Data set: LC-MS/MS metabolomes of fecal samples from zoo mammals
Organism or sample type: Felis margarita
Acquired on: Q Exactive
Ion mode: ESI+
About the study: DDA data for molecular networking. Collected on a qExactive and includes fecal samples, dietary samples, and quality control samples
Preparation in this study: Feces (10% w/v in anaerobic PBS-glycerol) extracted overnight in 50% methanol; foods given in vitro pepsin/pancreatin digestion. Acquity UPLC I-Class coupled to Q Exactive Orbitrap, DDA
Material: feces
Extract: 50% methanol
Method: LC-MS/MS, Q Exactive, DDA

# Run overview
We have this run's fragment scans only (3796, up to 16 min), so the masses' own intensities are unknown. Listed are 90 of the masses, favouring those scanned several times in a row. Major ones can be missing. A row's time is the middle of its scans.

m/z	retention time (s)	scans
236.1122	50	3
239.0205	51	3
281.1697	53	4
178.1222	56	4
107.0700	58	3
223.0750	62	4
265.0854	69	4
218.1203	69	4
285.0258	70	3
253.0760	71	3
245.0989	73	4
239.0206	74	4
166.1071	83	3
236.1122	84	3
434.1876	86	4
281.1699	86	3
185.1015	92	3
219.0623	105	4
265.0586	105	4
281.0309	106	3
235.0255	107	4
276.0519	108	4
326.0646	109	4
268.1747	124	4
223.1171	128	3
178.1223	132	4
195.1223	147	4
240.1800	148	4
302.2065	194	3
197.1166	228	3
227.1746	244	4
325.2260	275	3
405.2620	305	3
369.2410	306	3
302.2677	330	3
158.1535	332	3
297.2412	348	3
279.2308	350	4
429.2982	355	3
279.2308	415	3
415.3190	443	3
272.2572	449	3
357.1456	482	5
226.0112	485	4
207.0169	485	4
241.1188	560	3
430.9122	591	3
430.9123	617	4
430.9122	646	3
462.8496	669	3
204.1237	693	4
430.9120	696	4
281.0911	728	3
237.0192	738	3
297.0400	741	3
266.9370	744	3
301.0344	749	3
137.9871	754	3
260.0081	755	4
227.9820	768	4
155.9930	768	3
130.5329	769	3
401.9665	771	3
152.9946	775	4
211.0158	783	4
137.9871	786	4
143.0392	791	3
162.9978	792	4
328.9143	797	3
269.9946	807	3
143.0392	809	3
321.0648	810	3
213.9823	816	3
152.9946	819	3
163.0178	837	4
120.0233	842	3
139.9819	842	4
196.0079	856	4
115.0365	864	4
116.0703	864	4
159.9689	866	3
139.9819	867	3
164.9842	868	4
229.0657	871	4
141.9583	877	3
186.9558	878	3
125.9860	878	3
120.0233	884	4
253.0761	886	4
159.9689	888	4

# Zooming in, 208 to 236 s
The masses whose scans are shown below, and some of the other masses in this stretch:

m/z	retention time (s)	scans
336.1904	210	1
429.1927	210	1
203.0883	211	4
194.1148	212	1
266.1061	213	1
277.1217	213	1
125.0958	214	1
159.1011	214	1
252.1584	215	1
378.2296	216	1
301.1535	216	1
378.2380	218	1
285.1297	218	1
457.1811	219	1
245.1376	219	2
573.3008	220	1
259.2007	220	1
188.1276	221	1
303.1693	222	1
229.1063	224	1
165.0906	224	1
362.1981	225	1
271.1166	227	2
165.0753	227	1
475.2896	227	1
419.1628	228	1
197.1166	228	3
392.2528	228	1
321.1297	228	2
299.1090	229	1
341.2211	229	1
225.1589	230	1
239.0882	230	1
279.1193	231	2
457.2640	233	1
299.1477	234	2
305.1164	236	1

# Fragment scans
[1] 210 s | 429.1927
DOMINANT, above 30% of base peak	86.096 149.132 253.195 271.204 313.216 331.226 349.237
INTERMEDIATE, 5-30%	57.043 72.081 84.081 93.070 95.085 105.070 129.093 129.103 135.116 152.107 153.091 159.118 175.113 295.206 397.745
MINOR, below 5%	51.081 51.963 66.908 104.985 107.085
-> Mass differences fit SO3 to 349.237. Low-mass fragments fit 153.091 C9H13O2+, 152.107 C9H14NO+, 149.132 C11H17+, 135.116 C10H15+, 129.103 C6H13N2O+, 105.070 C8H9+, 95.085 C7H11+, 93.070 C7H9+, 86.096 C5H12N+, 84.081 C5H10N+, 72.081 C4H10N+. No formula scored well. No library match.

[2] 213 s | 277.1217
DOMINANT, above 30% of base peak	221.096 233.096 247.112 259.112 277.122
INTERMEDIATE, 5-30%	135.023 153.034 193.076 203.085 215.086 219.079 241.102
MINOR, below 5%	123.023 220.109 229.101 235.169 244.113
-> Best ion formula, uncertain: C19H17O2+. (p = 0.56).
Fragment ions:
  203.085 = C16H11+ (C3H6O2 lost)
  215.086 = C17H11+ (C2H6O2 lost)
  219.079 = C16H11O+ (C3H6O lost)
  221.096 = C16H13O+ (C3H4O lost)
  233.096 = C17H13O+ (C2H4O lost)
  241.102 = C19H13+ (2 H2O lost)
  247.112 = C18H15O+ (CH2O lost)
  259.112 = C19H15O+ (H2O lost)
  277.122 = C19H17O2+ (precursor)

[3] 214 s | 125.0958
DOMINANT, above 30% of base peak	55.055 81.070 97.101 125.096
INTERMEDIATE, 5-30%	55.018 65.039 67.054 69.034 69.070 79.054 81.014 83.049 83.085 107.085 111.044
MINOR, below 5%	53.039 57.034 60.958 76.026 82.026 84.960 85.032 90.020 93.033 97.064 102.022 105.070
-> The ion is C8H13O+. (p = 1.00).
Fragment ions:
  55.018 = C3H3O+ (C5H10 lost)
  55.055 = C4H7+ (C4H6O lost)
  65.039 = C5H5+ (C3H8O lost)
  67.054 = C5H7+ (C3H6O lost)
  69.034 = C4H5O+ (C4H8 lost)
  69.070 = C5H9+ (C3H4O lost)
  79.054 = C6H7+ (C2H6O lost)
  81.070 = C6H9+ (C2H4O lost)
  83.049 = C5H7O+ (C3H6 lost)
  83.085 = C6H11+ (C2H2O lost)
  97.064 = C6H9O+ (C2H4 lost)
  97.101 = C7H13+ (CO lost)
  107.085 = C8H11+ (H2O lost)
  125.096 = C8H13O+ (precursor)

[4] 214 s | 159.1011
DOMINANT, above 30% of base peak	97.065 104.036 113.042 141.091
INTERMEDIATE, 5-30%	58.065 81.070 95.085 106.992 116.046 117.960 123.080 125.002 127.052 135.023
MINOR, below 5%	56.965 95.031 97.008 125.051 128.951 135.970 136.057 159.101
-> Likely formula C8H14O3 ([M+H]+, ion C8H15O3+). (p = 0.93).
Fragment ions:
  81.070 = C6H9+ (C2H6O3 lost)
  95.085 = C7H11+ (CH2O2 + H2O lost)
  97.065 = C6H9O+ (C2H6O2 lost)
  123.080 = C8H11O+ (2 H2O lost)
  141.091 = C8H13O2+ (H2O lost)
  159.101 = C8H15O3+ (precursor)

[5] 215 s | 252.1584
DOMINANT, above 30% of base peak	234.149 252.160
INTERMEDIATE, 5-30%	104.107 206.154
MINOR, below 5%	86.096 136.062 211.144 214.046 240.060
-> Likely formula C14H21NO3 ([M+H]+, ion C14H22NO3+). (p = 0.91).
Fragment ions:
  86.096 = C5H12N+ (C9H10O3 lost)
  104.107 = C5H14NO+ (C9H8O2 lost)
  206.154 = C13H20NO+ (CH2O2 lost)
  234.149 = C14H20NO2+ (H2O lost)
  252.160 = C14H22NO3+ (precursor)

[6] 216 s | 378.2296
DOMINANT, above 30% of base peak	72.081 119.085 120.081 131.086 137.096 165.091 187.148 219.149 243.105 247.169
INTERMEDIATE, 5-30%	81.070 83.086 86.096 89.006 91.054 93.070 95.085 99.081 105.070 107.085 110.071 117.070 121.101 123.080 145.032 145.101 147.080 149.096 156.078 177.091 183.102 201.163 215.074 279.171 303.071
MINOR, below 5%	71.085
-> Low-mass fragments fit 149.096 C10H13O+, 145.101 C11H13+, 137.096 C9H13O+, 131.086 C10H11+, 123.080 C8H11O+, 121.101 C9H13+, 120.081 C8H10N+, 119.085 C9H11+, 117.070 C9H9+, 110.071 C5H8N3+, 107.085 C8H11+, 105.070 C8H9+, 99.081 C6H11O+, 95.085 C7H11+, 93.070 C7H9+, 91.054 C7H7+, 86.096 C5H12N+, 83.086 C6H11+, 81.070 C6H9+, 72.081 C4H10N+. Ranked ion formulas (unconfirmed): C18H36NO5S+, score 0.36. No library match.

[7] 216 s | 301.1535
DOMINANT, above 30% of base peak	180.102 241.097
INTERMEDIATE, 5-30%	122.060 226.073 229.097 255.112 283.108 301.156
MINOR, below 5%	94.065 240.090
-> The ion is C17H21N2O3+. (p = 0.98).
Fragment ions:
  122.060 = C7H8NO+ (C10H13NO2 lost)
  180.102 = C10H14NO2+ (C7H7NO lost)
  229.097 = C13H13N2O2+ (C4H8O lost)
  241.097 = C14H13N2O2+ (C3H8O lost)
  255.112 = C15H15N2O2+ (C2H6O lost)
  301.156 = C17H21N2O3+ (precursor)

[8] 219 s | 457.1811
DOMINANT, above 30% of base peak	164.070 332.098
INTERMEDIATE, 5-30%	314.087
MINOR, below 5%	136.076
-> Ranked ion formulas (unconfirmed): C20H29N2O10+, score 0.12. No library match.

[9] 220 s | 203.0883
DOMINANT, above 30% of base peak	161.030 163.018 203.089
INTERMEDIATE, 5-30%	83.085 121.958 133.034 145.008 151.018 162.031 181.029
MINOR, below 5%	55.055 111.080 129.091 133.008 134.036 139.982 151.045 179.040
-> Best ion formula, uncertain: C7H16NaO5+. This ion alone may not settle the call. Some main peaks are unassigned, so the spectrum may be mixed.

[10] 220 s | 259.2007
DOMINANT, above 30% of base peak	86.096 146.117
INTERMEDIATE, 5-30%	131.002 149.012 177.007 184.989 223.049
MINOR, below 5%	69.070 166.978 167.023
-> Likely formula C13H26N2O3 ([M+H]+, ion C13H27N2O3+). This scan alone may not settle the call. (p = 0.93).
Fragment ions:
  86.096 = C5H12N+ (C8H15NO3 lost)
  146.117 = C7H16NO2+ (C6H11NO lost)

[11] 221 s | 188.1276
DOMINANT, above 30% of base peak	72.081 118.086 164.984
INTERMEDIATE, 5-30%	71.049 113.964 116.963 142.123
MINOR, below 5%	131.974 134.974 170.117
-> Likely formula C9H17NO3 ([M+H]+, ion C9H18NO3+). (p = 0.96). Likely class: Carboxylic acids and derivatives.
Fragment ions:
  71.049 = C4H7O+ (C5H11NO2 lost)
  72.081 = C4H10N+ (C5H8O3 lost)
  118.086 = C5H12NO2+ (C4H6O lost)
  142.123 = C8H16NO+ (CH2O2 lost)
Possible structures for C9H17NO3 [M+H]+ (probability):
  2-(butanoylamino)pentanoic acid, CCCC(=O)NC(CCC)C(=O)O 6%
  3-methyl-2-(2-methylpropanoylamino)butanoic acid, CC(C)C(=O)NC(C(=O)O)C(C)C 6%
  Val-C4:0, CCCC(=O)NC(C(=O)O)C(C)C (in silico) 4%
  something else 84%

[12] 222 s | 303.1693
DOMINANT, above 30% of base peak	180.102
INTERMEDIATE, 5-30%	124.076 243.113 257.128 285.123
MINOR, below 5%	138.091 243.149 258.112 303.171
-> Best ion formula, uncertain: C17H23N2O3+. (p = 0.75).
Fragment ions:
  124.076 = C7H10NO+ (C10H13NO2 lost)
  180.102 = C10H14NO2+ (C7H9NO lost)
  243.113 = C14H15N2O2+ (C3H8O lost)
  257.128 = C15H17N2O2+ (C2H6O lost)
  303.171 = C17H23N2O3+ (precursor)

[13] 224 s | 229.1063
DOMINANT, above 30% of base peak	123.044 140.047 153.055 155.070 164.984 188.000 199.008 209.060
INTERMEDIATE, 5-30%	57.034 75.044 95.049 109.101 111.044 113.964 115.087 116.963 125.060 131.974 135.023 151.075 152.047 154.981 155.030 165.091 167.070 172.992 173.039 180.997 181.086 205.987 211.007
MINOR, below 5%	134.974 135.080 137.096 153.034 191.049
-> Likely formula C11H16O5 ([M+H]+, ion C11H17O5+). (p = 0.99).
Fragment ions:
  57.034 = C3H5O+ (C8H12O4 lost)
  75.044 = C3H7O2+ (C8H10O3 lost)
  95.049 = C6H7O+ (C5H10O4 lost)
  109.101 = C8H13+ (C3H4O5 lost)
  111.044 = C6H7O2+ (C5H10O3 lost)
  123.044 = C7H7O2+ (C4H10O3 lost)
  125.060 = C7H9O2+ (C4H8O3 lost)
  135.080 = C9H11O+ (C2H6O4 lost)
  137.096 = C9H13O+ (C2H4O4 lost)
  140.047 = C7H8O3+•
  151.075 = C9H11O2+ (C2H6O3 lost)
  152.047 = C8H8O3+•
  153.055 = C8H9O3+ (C3H8O2 lost)
  155.070 = C8H11O3+ (C3H6O2 lost)
  165.091 = C10H13O2+ (CH2O2 + H2O lost)
  167.070 = C9H11O3+ (C2H6O2 lost)
  181.086 = C10H13O3+ (CH4O2 lost)
Possible structures for C11H16O5 [M+H]+ (probability):
  3-(2,6-dimethoxyphenoxy)propane-1,2-diol, COc1cccc(OC)c1OCC(O)CO 48%
  3-(2,3-dimethoxyphenoxy)propane-1,2-diol, COc1cccc(OCC(O)CO)c1OC 5%
  something else 47%

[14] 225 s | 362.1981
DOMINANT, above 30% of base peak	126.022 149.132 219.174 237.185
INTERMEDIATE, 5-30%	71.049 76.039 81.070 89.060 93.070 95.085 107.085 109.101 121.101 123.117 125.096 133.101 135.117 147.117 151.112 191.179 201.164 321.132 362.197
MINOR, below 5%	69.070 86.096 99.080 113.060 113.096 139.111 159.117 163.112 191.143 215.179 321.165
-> Likely formula C17H31NO5S ([M+H]+, ion C17H32NO5S+). (p = 0.81).
Fragment ions:
  71.049 = C4H7O+
  76.039 = C2H6NO2+
  81.070 = C6H9+
  93.070 = C7H9+
  95.085 = C7H11+
  107.085 = C8H11+
  109.101 = C8H13+
  121.101 = C9H13+
  123.117 = C9H15+
  125.096 = C8H13O+
  126.022 = C2H8NO3S+
  133.101 = C10H13+
  135.117 = C10H15+
  147.117 = C11H15+
  149.132 = C11H17+
  151.112 = C10H15O+
  191.179 = C14H23+ (C3H9NO5S lost)
  201.164 = C15H21+
  219.174 = C15H23O+
  237.185 = C15H25O2+ (C2H7NO3S lost)
  362.197 = C17H32NO5S+ (precursor)

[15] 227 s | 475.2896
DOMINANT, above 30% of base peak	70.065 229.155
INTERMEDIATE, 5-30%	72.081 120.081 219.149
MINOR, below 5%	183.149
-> The ion is C25H39N4O5+. (p = 1.00).
Fragment ions:
  70.065 = C4H8N+
  72.081 = C4H10N+
  120.081 = C8H10N+
  219.149 = C13H19N2O+
  229.155 = C11H21N2O3+

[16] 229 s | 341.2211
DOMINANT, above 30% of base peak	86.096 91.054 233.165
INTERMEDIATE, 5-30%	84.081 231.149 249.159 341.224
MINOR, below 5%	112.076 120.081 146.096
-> The ion is C21H29N2O2+. (p = 1.00).
Fragment ions:
  84.081 = C5H10N+
  86.096 = C5H12N+
  91.054 = C7H7+
  231.149 = C14H19N2O+ (C7H10O lost)
  233.165 = C14H21N2O+ (C7H8O lost)
  249.159 = C14H21N2O2+ (C7H8 lost)
  341.224 = C21H29N2O2+ (precursor)

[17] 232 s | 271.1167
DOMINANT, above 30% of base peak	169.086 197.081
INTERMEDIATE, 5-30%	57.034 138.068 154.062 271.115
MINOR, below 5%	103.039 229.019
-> Tentatively [2-(3,4,5-trimethoxyphenyl)-1,3-dioxolan-4-yl]methanol, COc1cc(C2OCC(CO)O2)cc(OC)c1OC (C13H18O6, [M+H]+). (p = 0.56).
Fragment ions:
  57.034 = C3H5O+
  154.062 = C8H10O3+•
  169.086 = C9H13O3+ (C4H6O3 lost)
  197.081 = C10H13O4+ (C3H6O2 lost)
  271.115 = C13H19O6+ (precursor)
Possible structures for C13H18O6 [M+H]+ (probability):
  [2-(3,4,5-trimethoxyphenyl)-1,3-dioxolan-4-yl]methanol, COc1cc(C2OCC(CO)O2)cc(OC)c1OC 56%
  something else 44%

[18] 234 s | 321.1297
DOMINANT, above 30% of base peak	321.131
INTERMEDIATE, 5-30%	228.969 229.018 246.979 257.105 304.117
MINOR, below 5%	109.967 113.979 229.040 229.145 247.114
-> Best ion formula, uncertain: C15H22NaO6+. This scan alone may not settle the call.

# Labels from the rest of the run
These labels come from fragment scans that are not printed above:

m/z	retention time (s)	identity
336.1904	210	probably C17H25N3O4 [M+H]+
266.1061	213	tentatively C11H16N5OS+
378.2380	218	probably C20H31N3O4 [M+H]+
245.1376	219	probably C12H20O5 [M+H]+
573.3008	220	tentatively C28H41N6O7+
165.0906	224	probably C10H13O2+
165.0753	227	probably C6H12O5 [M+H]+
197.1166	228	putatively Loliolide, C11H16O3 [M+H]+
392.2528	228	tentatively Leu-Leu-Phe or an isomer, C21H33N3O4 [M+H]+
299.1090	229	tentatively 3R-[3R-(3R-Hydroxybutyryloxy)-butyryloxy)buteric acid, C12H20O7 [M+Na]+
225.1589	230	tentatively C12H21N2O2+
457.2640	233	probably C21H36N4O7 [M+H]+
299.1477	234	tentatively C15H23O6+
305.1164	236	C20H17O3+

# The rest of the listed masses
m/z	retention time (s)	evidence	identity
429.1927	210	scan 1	unlabelled
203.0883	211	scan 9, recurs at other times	tentatively C7H16NaO5+ (the spectrum may be mixed) (perhaps background, or a peak's tail)
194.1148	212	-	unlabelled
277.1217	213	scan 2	tentatively C19H17O2+
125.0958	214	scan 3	C8H13O+
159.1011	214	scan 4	probably C8H14O3 [M+H]+
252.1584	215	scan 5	probably C14H21NO3 [M+H]+
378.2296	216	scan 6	unlabelled
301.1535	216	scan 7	C17H21N2O3+
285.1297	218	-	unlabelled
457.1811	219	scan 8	unlabelled
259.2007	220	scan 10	probably C13H26N2O3 [M+H]+
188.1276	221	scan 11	probably C9H17NO3 [M+H]+
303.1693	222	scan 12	tentatively C17H23N2O3+
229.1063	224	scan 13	probably C11H16O5 [M+H]+
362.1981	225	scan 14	probably C17H31NO5S [M+H]+
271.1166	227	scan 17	tentatively [2-(3,4,5-trimethoxyphenyl)-1,3-dioxolan-4-yl]methanol, C13H18O6 [M+H]+
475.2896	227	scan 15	C25H39N4O5+
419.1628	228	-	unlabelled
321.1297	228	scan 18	tentatively C15H22NaO6+
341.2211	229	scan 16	C21H29N2O2+
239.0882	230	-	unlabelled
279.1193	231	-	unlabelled